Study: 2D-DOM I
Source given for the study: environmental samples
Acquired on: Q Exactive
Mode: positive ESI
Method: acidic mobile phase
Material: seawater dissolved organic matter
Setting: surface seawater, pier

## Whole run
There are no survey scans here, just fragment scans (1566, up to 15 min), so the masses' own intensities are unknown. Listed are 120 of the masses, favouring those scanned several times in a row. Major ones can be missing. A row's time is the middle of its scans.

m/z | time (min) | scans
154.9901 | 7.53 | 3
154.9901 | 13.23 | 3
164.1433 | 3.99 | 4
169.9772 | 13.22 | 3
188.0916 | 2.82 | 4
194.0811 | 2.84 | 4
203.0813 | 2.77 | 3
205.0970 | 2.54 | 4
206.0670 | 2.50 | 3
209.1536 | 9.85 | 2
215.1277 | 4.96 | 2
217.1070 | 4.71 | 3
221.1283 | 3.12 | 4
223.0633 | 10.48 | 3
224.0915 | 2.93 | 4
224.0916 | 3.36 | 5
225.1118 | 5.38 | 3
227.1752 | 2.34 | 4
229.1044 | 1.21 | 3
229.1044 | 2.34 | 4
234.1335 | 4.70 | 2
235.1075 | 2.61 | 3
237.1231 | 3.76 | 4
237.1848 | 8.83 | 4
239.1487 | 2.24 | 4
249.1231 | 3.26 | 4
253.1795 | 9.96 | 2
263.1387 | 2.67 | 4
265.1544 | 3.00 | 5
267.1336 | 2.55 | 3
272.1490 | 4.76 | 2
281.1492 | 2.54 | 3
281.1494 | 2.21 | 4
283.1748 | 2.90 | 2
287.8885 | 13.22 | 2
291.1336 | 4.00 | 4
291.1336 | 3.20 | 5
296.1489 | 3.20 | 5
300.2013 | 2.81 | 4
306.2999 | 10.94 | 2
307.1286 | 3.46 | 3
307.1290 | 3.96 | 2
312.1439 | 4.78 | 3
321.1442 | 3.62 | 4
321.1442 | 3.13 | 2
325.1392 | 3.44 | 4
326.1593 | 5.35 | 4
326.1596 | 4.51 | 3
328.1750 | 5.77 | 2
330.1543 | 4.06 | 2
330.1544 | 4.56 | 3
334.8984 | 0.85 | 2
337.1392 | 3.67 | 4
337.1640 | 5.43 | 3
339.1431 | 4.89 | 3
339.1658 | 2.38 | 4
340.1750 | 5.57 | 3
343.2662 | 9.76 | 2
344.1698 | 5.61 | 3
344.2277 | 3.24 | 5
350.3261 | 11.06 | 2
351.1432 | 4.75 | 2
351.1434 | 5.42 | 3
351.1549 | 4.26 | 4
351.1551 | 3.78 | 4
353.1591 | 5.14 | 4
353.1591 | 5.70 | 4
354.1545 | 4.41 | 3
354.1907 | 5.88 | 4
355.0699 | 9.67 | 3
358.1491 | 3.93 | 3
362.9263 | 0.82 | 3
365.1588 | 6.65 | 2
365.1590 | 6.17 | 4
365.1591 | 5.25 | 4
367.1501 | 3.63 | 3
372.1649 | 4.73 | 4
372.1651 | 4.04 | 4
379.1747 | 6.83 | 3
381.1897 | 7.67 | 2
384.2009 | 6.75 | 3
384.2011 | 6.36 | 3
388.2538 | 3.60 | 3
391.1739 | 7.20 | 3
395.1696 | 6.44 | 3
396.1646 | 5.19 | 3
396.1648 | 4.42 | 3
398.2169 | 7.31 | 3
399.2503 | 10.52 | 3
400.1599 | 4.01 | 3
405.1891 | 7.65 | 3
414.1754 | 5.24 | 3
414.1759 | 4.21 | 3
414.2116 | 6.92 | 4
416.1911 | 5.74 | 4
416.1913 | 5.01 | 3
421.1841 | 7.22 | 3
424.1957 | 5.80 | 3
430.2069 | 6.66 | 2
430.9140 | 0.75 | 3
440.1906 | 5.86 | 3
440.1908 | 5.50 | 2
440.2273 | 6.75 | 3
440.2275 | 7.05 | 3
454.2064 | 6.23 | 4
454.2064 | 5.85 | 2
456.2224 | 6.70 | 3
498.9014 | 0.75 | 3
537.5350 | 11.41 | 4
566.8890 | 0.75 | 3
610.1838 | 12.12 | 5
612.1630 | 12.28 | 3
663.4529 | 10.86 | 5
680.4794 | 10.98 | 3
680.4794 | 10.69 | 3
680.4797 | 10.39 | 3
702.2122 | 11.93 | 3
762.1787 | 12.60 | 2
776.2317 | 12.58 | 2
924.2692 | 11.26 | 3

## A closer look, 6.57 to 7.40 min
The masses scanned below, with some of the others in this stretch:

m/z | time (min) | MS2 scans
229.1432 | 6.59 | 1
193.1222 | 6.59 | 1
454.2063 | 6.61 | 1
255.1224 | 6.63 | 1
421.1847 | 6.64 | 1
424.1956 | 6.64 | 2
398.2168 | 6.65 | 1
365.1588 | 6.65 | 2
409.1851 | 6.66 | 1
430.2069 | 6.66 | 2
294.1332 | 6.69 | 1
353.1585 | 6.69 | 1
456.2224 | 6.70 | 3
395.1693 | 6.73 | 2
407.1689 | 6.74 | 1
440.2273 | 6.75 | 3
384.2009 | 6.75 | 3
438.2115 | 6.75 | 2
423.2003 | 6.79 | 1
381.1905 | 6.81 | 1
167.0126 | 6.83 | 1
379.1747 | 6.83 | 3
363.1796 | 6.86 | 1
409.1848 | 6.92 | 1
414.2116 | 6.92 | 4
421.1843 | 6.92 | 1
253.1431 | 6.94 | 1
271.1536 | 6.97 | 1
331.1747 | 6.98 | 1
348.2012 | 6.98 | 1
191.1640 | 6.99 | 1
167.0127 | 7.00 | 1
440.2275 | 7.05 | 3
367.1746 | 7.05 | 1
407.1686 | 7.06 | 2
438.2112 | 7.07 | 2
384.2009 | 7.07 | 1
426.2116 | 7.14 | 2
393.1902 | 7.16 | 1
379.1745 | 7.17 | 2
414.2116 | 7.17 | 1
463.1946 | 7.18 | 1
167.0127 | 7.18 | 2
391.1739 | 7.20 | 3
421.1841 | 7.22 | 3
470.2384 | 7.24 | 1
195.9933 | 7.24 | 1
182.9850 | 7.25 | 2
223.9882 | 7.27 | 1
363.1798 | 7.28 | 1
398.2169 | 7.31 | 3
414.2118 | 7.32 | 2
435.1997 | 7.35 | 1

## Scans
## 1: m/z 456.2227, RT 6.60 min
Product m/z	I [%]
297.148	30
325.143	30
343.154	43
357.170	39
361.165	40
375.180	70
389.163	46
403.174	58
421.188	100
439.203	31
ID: Ion C22H34NO9+, likely [M+NH4]+ of C22H30O9; structure open.
Peak assignments: 297.148 = C19H21O3+ | 325.143 = C20H21O4+ | 343.154 = C20H23O5+ | 357.170 = C21H25O5+ | 361.165 = C20H25O6+ | 375.180 = C21H27O6+ | 403.174 = C22H27O7+ loss of 2 H2O + NH3

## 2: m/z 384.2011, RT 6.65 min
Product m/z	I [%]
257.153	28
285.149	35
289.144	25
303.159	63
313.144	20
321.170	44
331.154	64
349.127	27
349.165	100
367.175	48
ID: Ion C19H30NO7+, likely [M+NH4]+ of C19H26O7; structure open.
Peak assignments: 257.153 = C17H21O2+ | 285.149 = C18H21O3+ | 289.144 = C17H21O4+ | 303.159 = C18H23O4+ | 313.144 = C19H21O4+ | 321.170 = C18H25O5+ loss of CH5NO2 | 331.154 = C19H23O5+ loss of 2 H2O + NH3 | 349.165 = C19H25O6+ loss of H2O + NH3 | 367.175 = C19H27O7+ loss of NH3

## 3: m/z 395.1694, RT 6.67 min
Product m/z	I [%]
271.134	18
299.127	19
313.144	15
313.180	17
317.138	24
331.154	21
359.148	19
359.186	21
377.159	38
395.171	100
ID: Ion C20H27O8+, likely [M+H]+ of C20H26O8; structure open.
Peak assignments: 271.134 = C17H19O3+ | 299.127 = C18H19O4+ | 313.144 = C19H21O4+ | 317.138 = C18H21O5+ loss of C2H6O3 | 331.154 = C19H23O5+ loss of CH2O2 + H2O | 377.159 = C20H25O7+ loss of H2O | 395.171 = precursor
Structure candidates for C20H26O8 [M+H]+, most likely first: 0.19 C=C1CC2OC(=O)C(C)C2C(CC(=O)O)(C(=O)OC)C1CCC(C)=CC(=O)O | 0.04 COC(=O)C(C)C1OC(=O)C=C2C1C(O)C1OC(=O)C3(C)CCC(O)C2(C)C13 | 0.03 Penicichrysogene A, C=C1CC2OC(=O)C(C)C2C(CC(=O)O)(C(=O)O)C1CCC(C)=CC(=O)OC | 0.74 none of these

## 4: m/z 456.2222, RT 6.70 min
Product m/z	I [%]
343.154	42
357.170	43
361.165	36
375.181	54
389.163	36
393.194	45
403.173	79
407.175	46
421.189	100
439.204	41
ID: Ion C22H34NO9+, likely [M+NH4]+ of C22H30O9; structure open.

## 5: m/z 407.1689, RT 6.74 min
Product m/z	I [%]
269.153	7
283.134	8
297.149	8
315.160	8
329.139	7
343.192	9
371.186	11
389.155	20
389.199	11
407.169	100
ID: Ion C21H27O8+, likely [M+H]+ of C21H26O8; structure open.
Peak assignments: 269.153 = C18H21O2+ | 283.134 = C18H19O3+ | 297.149 = C19H21O3+ | 315.160 = C19H23O4+ loss of C2H4O4 | 329.139 = C19H21O5+ loss of C2H6O3 | 407.169 = precursor

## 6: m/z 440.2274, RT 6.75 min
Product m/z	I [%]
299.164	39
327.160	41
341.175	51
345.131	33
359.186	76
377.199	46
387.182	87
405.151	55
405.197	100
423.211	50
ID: Ion C22H34NO8+, likely [M+NH4]+ of C22H30O8; structure open.
Peak assignments: 299.164 = C19H23O3+ | 327.160 = C20H23O4+ | 341.175 = C21H25O4+ | 359.186 = C21H27O5+ | 387.182 = C22H27O6+ loss of 2 H2O + NH3

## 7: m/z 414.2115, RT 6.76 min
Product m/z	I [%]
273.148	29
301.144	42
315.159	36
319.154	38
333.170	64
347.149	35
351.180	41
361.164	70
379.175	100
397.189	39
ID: Ion C20H32NO8+, likely [M+NH4]+ of C20H28O8; structure open.
Peak assignments: 273.148 = C17H21O3+ | 301.144 = C18H21O4+ | 315.159 = C19H23O4+ | 319.154 = C18H23O5+ | 333.170 = C19H25O5+ | 347.149 = C19H23O6+ | 351.180 = C19H27O6+ loss of CH5NO2 | 361.164 = C20H25O6+ loss of 2 H2O + NH3 | 379.175 = C20H27O7+ loss of H2O + NH3

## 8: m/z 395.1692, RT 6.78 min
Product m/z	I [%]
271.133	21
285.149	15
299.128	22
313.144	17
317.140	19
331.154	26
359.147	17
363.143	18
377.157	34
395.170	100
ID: Ion C20H27O8+, likely [M+H]+ of C20H26O8; structure open.
Peak assignments: 271.133 = C17H19O3+ | 285.149 = C18H21O3+ | 299.128 = C18H19O4+ | 313.144 = C19H21O4+ | 331.154 = C19H23O5+ loss of CH2O2 + H2O | 363.143 = C19H23O7+ loss of CH4O | 395.170 = precursor

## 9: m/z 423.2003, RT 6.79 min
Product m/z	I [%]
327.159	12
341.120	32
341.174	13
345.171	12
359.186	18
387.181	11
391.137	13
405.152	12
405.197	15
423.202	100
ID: Comes out with scan 6, and the two masses fit one molecule, C22H30O8, as [M+NH4]+ there and [M+H]+ here. So this ion is probably C22H31O8+.
Peak assignments: 327.159 = C20H23O4+ | 341.174 = C21H25O4+ | 345.171 = C20H25O5+ loss of C2H6O3 | 359.186 = C21H27O5+ loss of CH2O2 + H2O | 387.181 = C22H27O6+ loss of 2 H2O | 423.202 = precursor

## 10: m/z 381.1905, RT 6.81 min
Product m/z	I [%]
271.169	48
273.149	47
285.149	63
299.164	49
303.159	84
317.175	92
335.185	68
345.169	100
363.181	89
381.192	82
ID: Ion C20H29O7+, likely [M+H]+ of C20H28O7; structure open.
Peak assignments: 271.169 = C18H23O2+ | 273.149 = C17H21O3+ | 285.149 = C18H21O3+ | 299.164 = C19H23O3+ | 303.159 = C18H23O4+ loss of C2H6O3 | 317.175 = C19H25O4+ loss of CH2O2 + H2O | 335.185 = C19H27O5+ loss of CH2O2 | 345.169 = C20H25O5+ loss of 2 H2O | 363.181 = C20H27O6+ loss of H2O | 381.192 = precursor

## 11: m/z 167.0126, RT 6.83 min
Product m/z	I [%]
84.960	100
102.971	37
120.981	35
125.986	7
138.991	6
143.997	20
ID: Likely inorganic or metal-containing ion.

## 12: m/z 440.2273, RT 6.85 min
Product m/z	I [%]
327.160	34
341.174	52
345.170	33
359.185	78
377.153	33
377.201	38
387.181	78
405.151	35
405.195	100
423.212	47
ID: Ion C22H34NO8+, likely [M+NH4]+ of C22H30O8; structure open.
Peak assignments: 327.160 = C20H23O4+ | 341.174 = C21H25O4+ | 345.170 = C20H25O5+ | 359.185 = C21H27O5+ | 387.181 = C22H27O6+ loss of 2 H2O + NH3

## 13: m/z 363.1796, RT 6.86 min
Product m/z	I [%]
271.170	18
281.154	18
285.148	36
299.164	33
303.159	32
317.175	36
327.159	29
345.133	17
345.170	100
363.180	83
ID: Appears at about the same time as scan 10, and together they fit one molecule, C20H28O7, as [M+H]+ there and [M+H-H2O]+ here. That would make the ion C20H27O6+.
Peak assignments: 271.170 = C18H23O2+ loss of C2H4O4 | 281.154 = C19H21O2+ | 285.148 = C18H21O3+ loss of C2H6O3 | 299.164 = C19H23O3+ loss of CH2O2 + H2O | 303.159 = C18H23O4+ loss of C2H4O2 | 317.175 = C19H25O4+ loss of CH2O2 | 327.159 = C20H23O4+ loss of 2 H2O | 345.170 = C20H25O5+ loss of H2O | 363.180 = precursor

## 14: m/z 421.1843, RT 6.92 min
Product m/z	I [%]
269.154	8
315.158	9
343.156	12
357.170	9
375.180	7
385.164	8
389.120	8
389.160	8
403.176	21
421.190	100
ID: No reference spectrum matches. Formula: undetermined. Mass differences fit CH4O to 389.160, 2 H2O to 385.164, CH2O2 to 375.180.

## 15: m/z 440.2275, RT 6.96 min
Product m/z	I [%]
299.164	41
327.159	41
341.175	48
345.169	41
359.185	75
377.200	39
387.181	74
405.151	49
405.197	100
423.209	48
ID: Ion C22H34NO8+, likely [M+NH4]+ of C22H30O8; structure open.
Peak assignments: 299.164 = C19H23O3+ | 327.159 = C20H23O4+ | 341.175 = C21H25O4+ | 345.169 = C20H25O5+ | 359.185 = C21H27O5+ | 387.181 = C22H27O6+ loss of 2 H2O + NH3

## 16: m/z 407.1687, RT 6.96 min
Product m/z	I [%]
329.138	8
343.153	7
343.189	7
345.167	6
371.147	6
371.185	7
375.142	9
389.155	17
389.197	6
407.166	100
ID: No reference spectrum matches. Formula: undetermined. Mass differences fit CH4O to 375.142, 2 H2O to 371.147, CH2O2 + H2O to 343.153.

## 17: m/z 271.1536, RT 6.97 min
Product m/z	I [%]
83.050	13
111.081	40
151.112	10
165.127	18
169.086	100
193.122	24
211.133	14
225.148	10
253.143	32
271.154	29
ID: Ion formula C14H23O5+; adduct and structure open.
Peak assignments: 83.050 = C5H7O+ | 111.081 = C7H11O+ | 151.112 = C10H15O+ | 165.127 = C11H17O+ | 169.086 = C9H13O3+ | 193.122 = C12H17O2+ loss of C2H6O3 | 211.133 = C12H19O3+ loss of C2H4O2 | 225.148 = C13H21O3+ loss of CH2O2 | 253.143 = C14H21O4+ loss of H2O | 271.154 = precursor

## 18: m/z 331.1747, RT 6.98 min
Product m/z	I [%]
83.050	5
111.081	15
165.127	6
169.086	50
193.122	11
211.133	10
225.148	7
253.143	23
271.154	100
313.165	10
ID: Ion formula probably C16H27O7+.
Peak assignments: 83.050 = C5H7O+ | 111.081 = C7H11O+ | 165.127 = C11H17O+ | 169.086 = C9H13O3+ | 193.122 = C12H17O2+ | 211.133 = C12H19O3+ | 225.148 = C13H21O3+ | 253.143 = C14H21O4+ loss of C2H6O3 | 271.154 = C14H23O5+ loss of C2H4O2 | 313.165 = C16H25O6+ loss of H2O

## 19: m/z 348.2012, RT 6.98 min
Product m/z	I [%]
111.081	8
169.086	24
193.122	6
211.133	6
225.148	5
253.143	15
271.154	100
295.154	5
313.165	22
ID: Ion formula C16H30NO7+; adduct and structure open.
Peak assignments: 111.081 = C7H11O+ | 169.086 = C9H13O3+ | 211.133 = C12H19O3+ | 225.148 = C13H21O3+ | 253.143 = C14H21O4+ | 271.154 = C14H23O5+ loss of C2H7NO2 | 295.154 = C16H23O5+ loss of 2 H2O + NH3 | 313.165 = C16H25O6+ loss of H2O + NH3

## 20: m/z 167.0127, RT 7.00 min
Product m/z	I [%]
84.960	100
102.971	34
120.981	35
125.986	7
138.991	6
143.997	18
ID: Likely inorganic or metal-containing ion.

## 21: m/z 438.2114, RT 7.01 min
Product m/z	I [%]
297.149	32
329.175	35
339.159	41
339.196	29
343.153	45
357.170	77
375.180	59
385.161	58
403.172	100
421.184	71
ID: Ion C22H32NO8+, likely [M+NH4]+ of C22H28O8; structure open.
Peak assignments: 297.149 = C19H21O3+ | 329.175 = C20H25O4+ | 339.159 = C21H23O4+ | 343.153 = C20H23O5+ | 357.170 = C21H25O5+ | 375.180 = C21H27O6+ loss of CH5NO2

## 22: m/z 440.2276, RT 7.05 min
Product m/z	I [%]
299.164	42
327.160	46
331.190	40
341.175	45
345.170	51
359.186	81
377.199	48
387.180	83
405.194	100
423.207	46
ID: Ion C22H34NO8+, likely [M+NH4]+ of C22H30O8; structure open.
Peak assignments: 299.164 = C19H23O3+ | 327.160 = C20H23O4+ | 331.190 = C20H27O4+ | 341.175 = C21H25O4+ | 345.170 = C20H25O5+ | 359.186 = C21H27O5+ | 387.180 = C22H27O6+ loss of 2 H2O + NH3

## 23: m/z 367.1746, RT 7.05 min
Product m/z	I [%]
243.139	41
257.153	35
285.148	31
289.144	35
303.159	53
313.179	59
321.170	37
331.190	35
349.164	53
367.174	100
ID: Ion C19H27O7+, likely [M+H]+ of C19H26O7; structure open.
Peak assignments: 243.139 = C16H19O2+ | 257.153 = C17H21O2+ | 285.148 = C18H21O3+ | 289.144 = C17H21O4+ loss of C2H6O3 | 303.159 = C18H23O4+ loss of CH2O2 + H2O | 321.170 = C18H25O5+ loss of CH2O2 | 349.164 = C19H25O6+ loss of H2O | 367.174 = precursor

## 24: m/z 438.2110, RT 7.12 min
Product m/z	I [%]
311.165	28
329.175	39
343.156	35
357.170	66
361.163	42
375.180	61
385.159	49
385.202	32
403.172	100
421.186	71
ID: Ion C22H32NO8+, likely [M+NH4]+ of C22H28O8; structure open.
Peak assignments: 311.165 = C20H23O3+ | 329.175 = C20H25O4+ | 343.156 = C20H23O5+ | 357.170 = C21H25O5+ | 361.163 = C20H25O6+ loss of C2H7NO2 | 375.180 = C21H27O6+ loss of CH5NO2 | 421.186 = C22H29O8+ loss of NH3

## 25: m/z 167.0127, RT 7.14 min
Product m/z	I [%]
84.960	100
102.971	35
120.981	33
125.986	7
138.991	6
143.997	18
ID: Likely inorganic or metal-containing ion.

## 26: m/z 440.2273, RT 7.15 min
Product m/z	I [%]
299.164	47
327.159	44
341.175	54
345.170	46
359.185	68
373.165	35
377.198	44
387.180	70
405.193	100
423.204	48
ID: Ion C22H34NO8+, likely [M+NH4]+ of C22H30O8; structure open.
Peak assignments: 299.164 = C19H23O3+ | 327.159 = C20H23O4+ | 341.175 = C21H25O4+ | 345.170 = C20H25O5+ | 359.185 = C21H27O5+ | 373.165 = C21H25O6+ | 387.180 = C22H27O6+ loss of 2 H2O + NH3

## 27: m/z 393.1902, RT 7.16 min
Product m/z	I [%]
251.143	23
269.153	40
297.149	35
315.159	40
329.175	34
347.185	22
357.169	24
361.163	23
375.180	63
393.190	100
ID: Ion C21H29O7+, likely [M+H]+ of C21H28O7; structure open.
Peak assignments: 251.143 = C18H19O+ | 269.153 = C18H21O2+ | 297.149 = C19H21O3+ | 315.159 = C19H23O4+ loss of C2H6O3 | 329.175 = C20H25O4+ loss of CH2O2 + H2O | 347.185 = C20H27O5+ loss of CH2O2 | 357.169 = C21H25O5+ loss of 2 H2O | 375.180 = C21H27O6+ loss of H2O | 393.190 = precursor

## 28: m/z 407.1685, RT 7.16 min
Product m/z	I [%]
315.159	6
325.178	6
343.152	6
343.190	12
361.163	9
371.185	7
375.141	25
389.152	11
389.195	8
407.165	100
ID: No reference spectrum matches. Formula: undetermined. Mass differences fit CH2O2 to 361.163.

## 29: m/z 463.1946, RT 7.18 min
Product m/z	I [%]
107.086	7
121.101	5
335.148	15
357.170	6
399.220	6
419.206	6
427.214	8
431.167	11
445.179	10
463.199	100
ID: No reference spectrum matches. Formula: undetermined. Mass differences fit CO2 to 419.206. Small ions: 121.101 C9H13+, 107.086 C8H11+.

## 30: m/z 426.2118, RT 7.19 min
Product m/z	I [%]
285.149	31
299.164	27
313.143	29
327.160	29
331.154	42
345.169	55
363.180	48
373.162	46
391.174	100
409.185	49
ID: Ion C21H32NO8+, likely [M+NH4]+ of C21H28O8; structure open.
Peak assignments: 285.149 = C18H21O3+ | 299.164 = C19H23O3+ | 313.143 = C19H21O4+ | 327.160 = C20H23O4+ | 331.154 = C19H23O5+ | 345.169 = C20H25O5+ | 363.180 = C20H27O6+ loss of CH5NO2 | 409.185 = C21H29O8+ loss of NH3

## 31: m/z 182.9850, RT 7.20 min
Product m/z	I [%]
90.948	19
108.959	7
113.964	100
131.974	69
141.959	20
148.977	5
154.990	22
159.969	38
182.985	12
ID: Likely inorganic or metal-containing ion.

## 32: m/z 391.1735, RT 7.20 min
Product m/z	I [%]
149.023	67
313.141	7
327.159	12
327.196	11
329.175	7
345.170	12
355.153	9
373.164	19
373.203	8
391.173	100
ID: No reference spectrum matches. Candidate ion formulas, none certain: C21H27O7+ 0.73. If right, neutral C21H26O7, [M+H]+. Under C21H27O7+: assigned ions: 373.164 C21H25O6+, 345.170 C20H25O5+, 329.175 C20H25O4+, 327.159 C20H23O4+, 149.023 C8H5O3+. Mass differences fit H2O to 373.164, 2 H2O to 355.153, CH2O2 to 345.170, CH2O2 + H2O to 327.159.

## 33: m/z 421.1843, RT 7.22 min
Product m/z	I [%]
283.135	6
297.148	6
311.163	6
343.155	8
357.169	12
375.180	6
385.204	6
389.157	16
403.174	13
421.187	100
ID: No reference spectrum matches. Formula: undetermined. Mass differences fit H2O to 403.174, CH2O2 to 375.180, CH2O2 + H2O to 357.169.

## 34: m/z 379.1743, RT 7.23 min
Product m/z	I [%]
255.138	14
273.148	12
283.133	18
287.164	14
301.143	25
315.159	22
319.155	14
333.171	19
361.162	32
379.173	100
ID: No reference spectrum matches. Formula: undetermined. Mass differences fit CH2O2 to 333.171, C2H4O2 to 319.155, CH2O2 + H2O to 315.159.

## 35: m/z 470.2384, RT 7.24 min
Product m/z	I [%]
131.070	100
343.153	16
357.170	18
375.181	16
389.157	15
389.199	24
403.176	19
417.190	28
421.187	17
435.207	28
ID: Ion formula probably C23H36NO9+.
Peak assignments: 131.070 = C6H11O3+ | 343.153 = C20H23O5+ | 357.170 = C21H25O5+ | 375.181 = C21H27O6+ | 403.176 = C22H27O7+ | 417.190 = C23H29O7+ loss of 2 H2O + NH3 | 421.187 = C22H29O8+

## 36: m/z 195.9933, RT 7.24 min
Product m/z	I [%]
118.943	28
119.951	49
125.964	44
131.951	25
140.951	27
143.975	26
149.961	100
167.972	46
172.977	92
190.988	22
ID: Likely inorganic or metal-containing ion.

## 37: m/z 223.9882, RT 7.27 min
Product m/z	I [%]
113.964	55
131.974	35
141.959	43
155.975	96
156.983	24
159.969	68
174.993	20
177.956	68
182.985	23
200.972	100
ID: Likely inorganic or metal-containing ion.

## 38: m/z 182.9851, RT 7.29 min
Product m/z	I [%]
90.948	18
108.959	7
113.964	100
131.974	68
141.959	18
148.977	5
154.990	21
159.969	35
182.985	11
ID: Likely inorganic or metal-containing ion.

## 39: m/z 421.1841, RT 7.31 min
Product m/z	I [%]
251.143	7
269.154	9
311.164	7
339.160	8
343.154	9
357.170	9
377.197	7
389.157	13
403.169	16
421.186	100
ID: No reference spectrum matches. Formula: undetermined.

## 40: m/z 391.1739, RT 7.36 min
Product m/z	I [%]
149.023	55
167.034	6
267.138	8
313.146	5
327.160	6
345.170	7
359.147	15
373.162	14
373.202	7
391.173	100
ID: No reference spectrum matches. Candidate ion formulas, none certain: C21H27O7+ 0.82. If right, neutral C21H26O7, [M+H]+. Under C21H27O7+: peaks explained: 345.170 C20H25O5+, 327.160 C20H23O4+, 267.138 C18H19O2+, 167.034 C8H7O4+, 149.023 C8H5O3+. Mass differences fit CH2O2 to 345.170, CH2O2 + H2O to 327.160.

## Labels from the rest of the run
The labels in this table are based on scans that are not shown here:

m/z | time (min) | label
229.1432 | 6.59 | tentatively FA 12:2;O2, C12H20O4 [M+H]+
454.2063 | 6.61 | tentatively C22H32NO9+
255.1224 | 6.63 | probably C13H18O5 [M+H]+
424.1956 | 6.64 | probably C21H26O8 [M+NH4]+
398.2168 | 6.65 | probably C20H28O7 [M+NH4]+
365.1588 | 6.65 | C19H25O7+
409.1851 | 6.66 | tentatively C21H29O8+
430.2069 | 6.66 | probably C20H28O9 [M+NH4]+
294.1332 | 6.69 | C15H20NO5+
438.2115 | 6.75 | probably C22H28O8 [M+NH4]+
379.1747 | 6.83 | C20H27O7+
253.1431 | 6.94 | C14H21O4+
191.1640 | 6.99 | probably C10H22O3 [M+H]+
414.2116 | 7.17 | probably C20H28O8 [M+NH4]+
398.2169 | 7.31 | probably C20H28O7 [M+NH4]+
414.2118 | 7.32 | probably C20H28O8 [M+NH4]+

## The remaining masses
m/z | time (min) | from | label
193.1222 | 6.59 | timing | probably [M+H-2H2O]+ of the molecule that gives 229.1432 (tentatively FA 12:2;O2)
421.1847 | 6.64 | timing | probably [M+H-H2O]+ of the molecule that gives 456.2224 (C22H30O9)
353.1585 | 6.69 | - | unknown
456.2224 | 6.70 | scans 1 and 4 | probably C22H30O9 [M+NH4]+
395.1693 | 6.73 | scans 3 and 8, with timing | probably [M+H-H2O]+ of the molecule that gives 430.2069 (C20H28O9)
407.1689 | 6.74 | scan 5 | probably C21H26O8 [M+H]+
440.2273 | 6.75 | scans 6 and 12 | probably C22H30O8 [M+NH4]+
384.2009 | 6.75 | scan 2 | probably C19H26O7 [M+NH4]+
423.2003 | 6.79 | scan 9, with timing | probably [M+H]+ of the molecule that gives 440.2273 (C22H30O8)
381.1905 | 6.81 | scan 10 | probably C20H28O7 [M+H]+
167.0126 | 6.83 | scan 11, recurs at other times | probably an inorganic or metal-containing ion (perhaps background, or a peak's tail)
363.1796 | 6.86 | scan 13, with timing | probably [M+H-H2O]+ of the molecule that gives 381.1905 (C20H28O7)
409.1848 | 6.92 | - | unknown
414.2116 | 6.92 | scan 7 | probably C20H28O8 [M+NH4]+
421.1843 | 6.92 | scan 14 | unknown
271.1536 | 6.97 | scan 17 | C14H23O5+
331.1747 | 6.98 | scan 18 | tentatively C16H27O7+
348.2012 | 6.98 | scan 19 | C16H30NO7+
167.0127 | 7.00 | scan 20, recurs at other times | probably an inorganic or metal-containing ion (perhaps background, or a peak's tail)
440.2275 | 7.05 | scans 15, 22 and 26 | probably C22H30O8 [M+NH4]+
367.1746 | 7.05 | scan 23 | probably C19H26O7 [M+H]+
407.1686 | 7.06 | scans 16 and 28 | unknown
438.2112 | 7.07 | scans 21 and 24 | probably C22H28O8 [M+NH4]+
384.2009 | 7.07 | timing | probably [M+NH4]+ of the molecule that gives 367.1746 (C19H26O7)
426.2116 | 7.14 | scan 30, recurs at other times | probably C21H28O8 [M+NH4]+ (perhaps background, or a peak's tail)
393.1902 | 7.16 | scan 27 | probably C21H28O7 [M+H]+
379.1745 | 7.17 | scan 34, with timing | probably [M+H-H2O]+ of the molecule that gives 414.2116 (C20H28O8)
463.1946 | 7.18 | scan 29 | unknown
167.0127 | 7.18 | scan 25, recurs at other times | probably an inorganic or metal-containing ion (perhaps background, or a peak's tail)
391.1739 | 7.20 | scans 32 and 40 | unknown
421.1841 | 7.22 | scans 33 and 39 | unknown
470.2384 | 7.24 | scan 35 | tentatively C23H36NO9+
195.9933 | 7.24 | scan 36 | probably an inorganic or metal-containing ion
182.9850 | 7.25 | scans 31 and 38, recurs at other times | probably an inorganic or metal-containing ion (perhaps background, or a peak's tail)
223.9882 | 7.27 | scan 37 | probably an inorganic or metal-containing ion
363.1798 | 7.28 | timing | probably [M+H-H2O]+ of the molecule that gives 398.2169 (C20H28O7)
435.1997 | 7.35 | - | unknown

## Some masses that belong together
- At 6.59 min, 2 masses probably come from one molecule, tentatively FA 12:2;O2 (C12H20O4): 229.1432 [M+H]+ and 193.1222 [M+H-2H2O]+.
- At 6.66 min, 2 masses probably come from one molecule, C20H28O9: 430.2069 [M+NH4]+ and 395.1693 [M+H-H2O]+.
- At 6.70 min, 2 masses probably come from one molecule, C22H30O9: 456.2224 [M+NH4]+ and 421.1847 [M+H-H2O]+.
- At 6.75 min, 2 masses probably come from one molecule, C22H30O8: 440.2273 [M+NH4]+ and 423.2003 [M+H]+.
- At 6.81 min, 2 masses probably come from one molecule, C20H28O7: 381.1905 [M+H]+ and 363.1796 [M+H-H2O]+.
- At 7.05 min, 2 masses probably come from one molecule, C19H26O7: 367.1746 [M+H]+ and 384.2009 [M+NH4]+.
- At 7.17 min, 2 masses probably come from one molecule, C20H28O8: 414.2116 [M+NH4]+ and 379.1745 [M+H-H2O]+.
- At 7.31 min, 2 masses probably come from one molecule, C20H28O7: 398.2169 [M+NH4]+ and 363.1798 [M+H-H2O]+.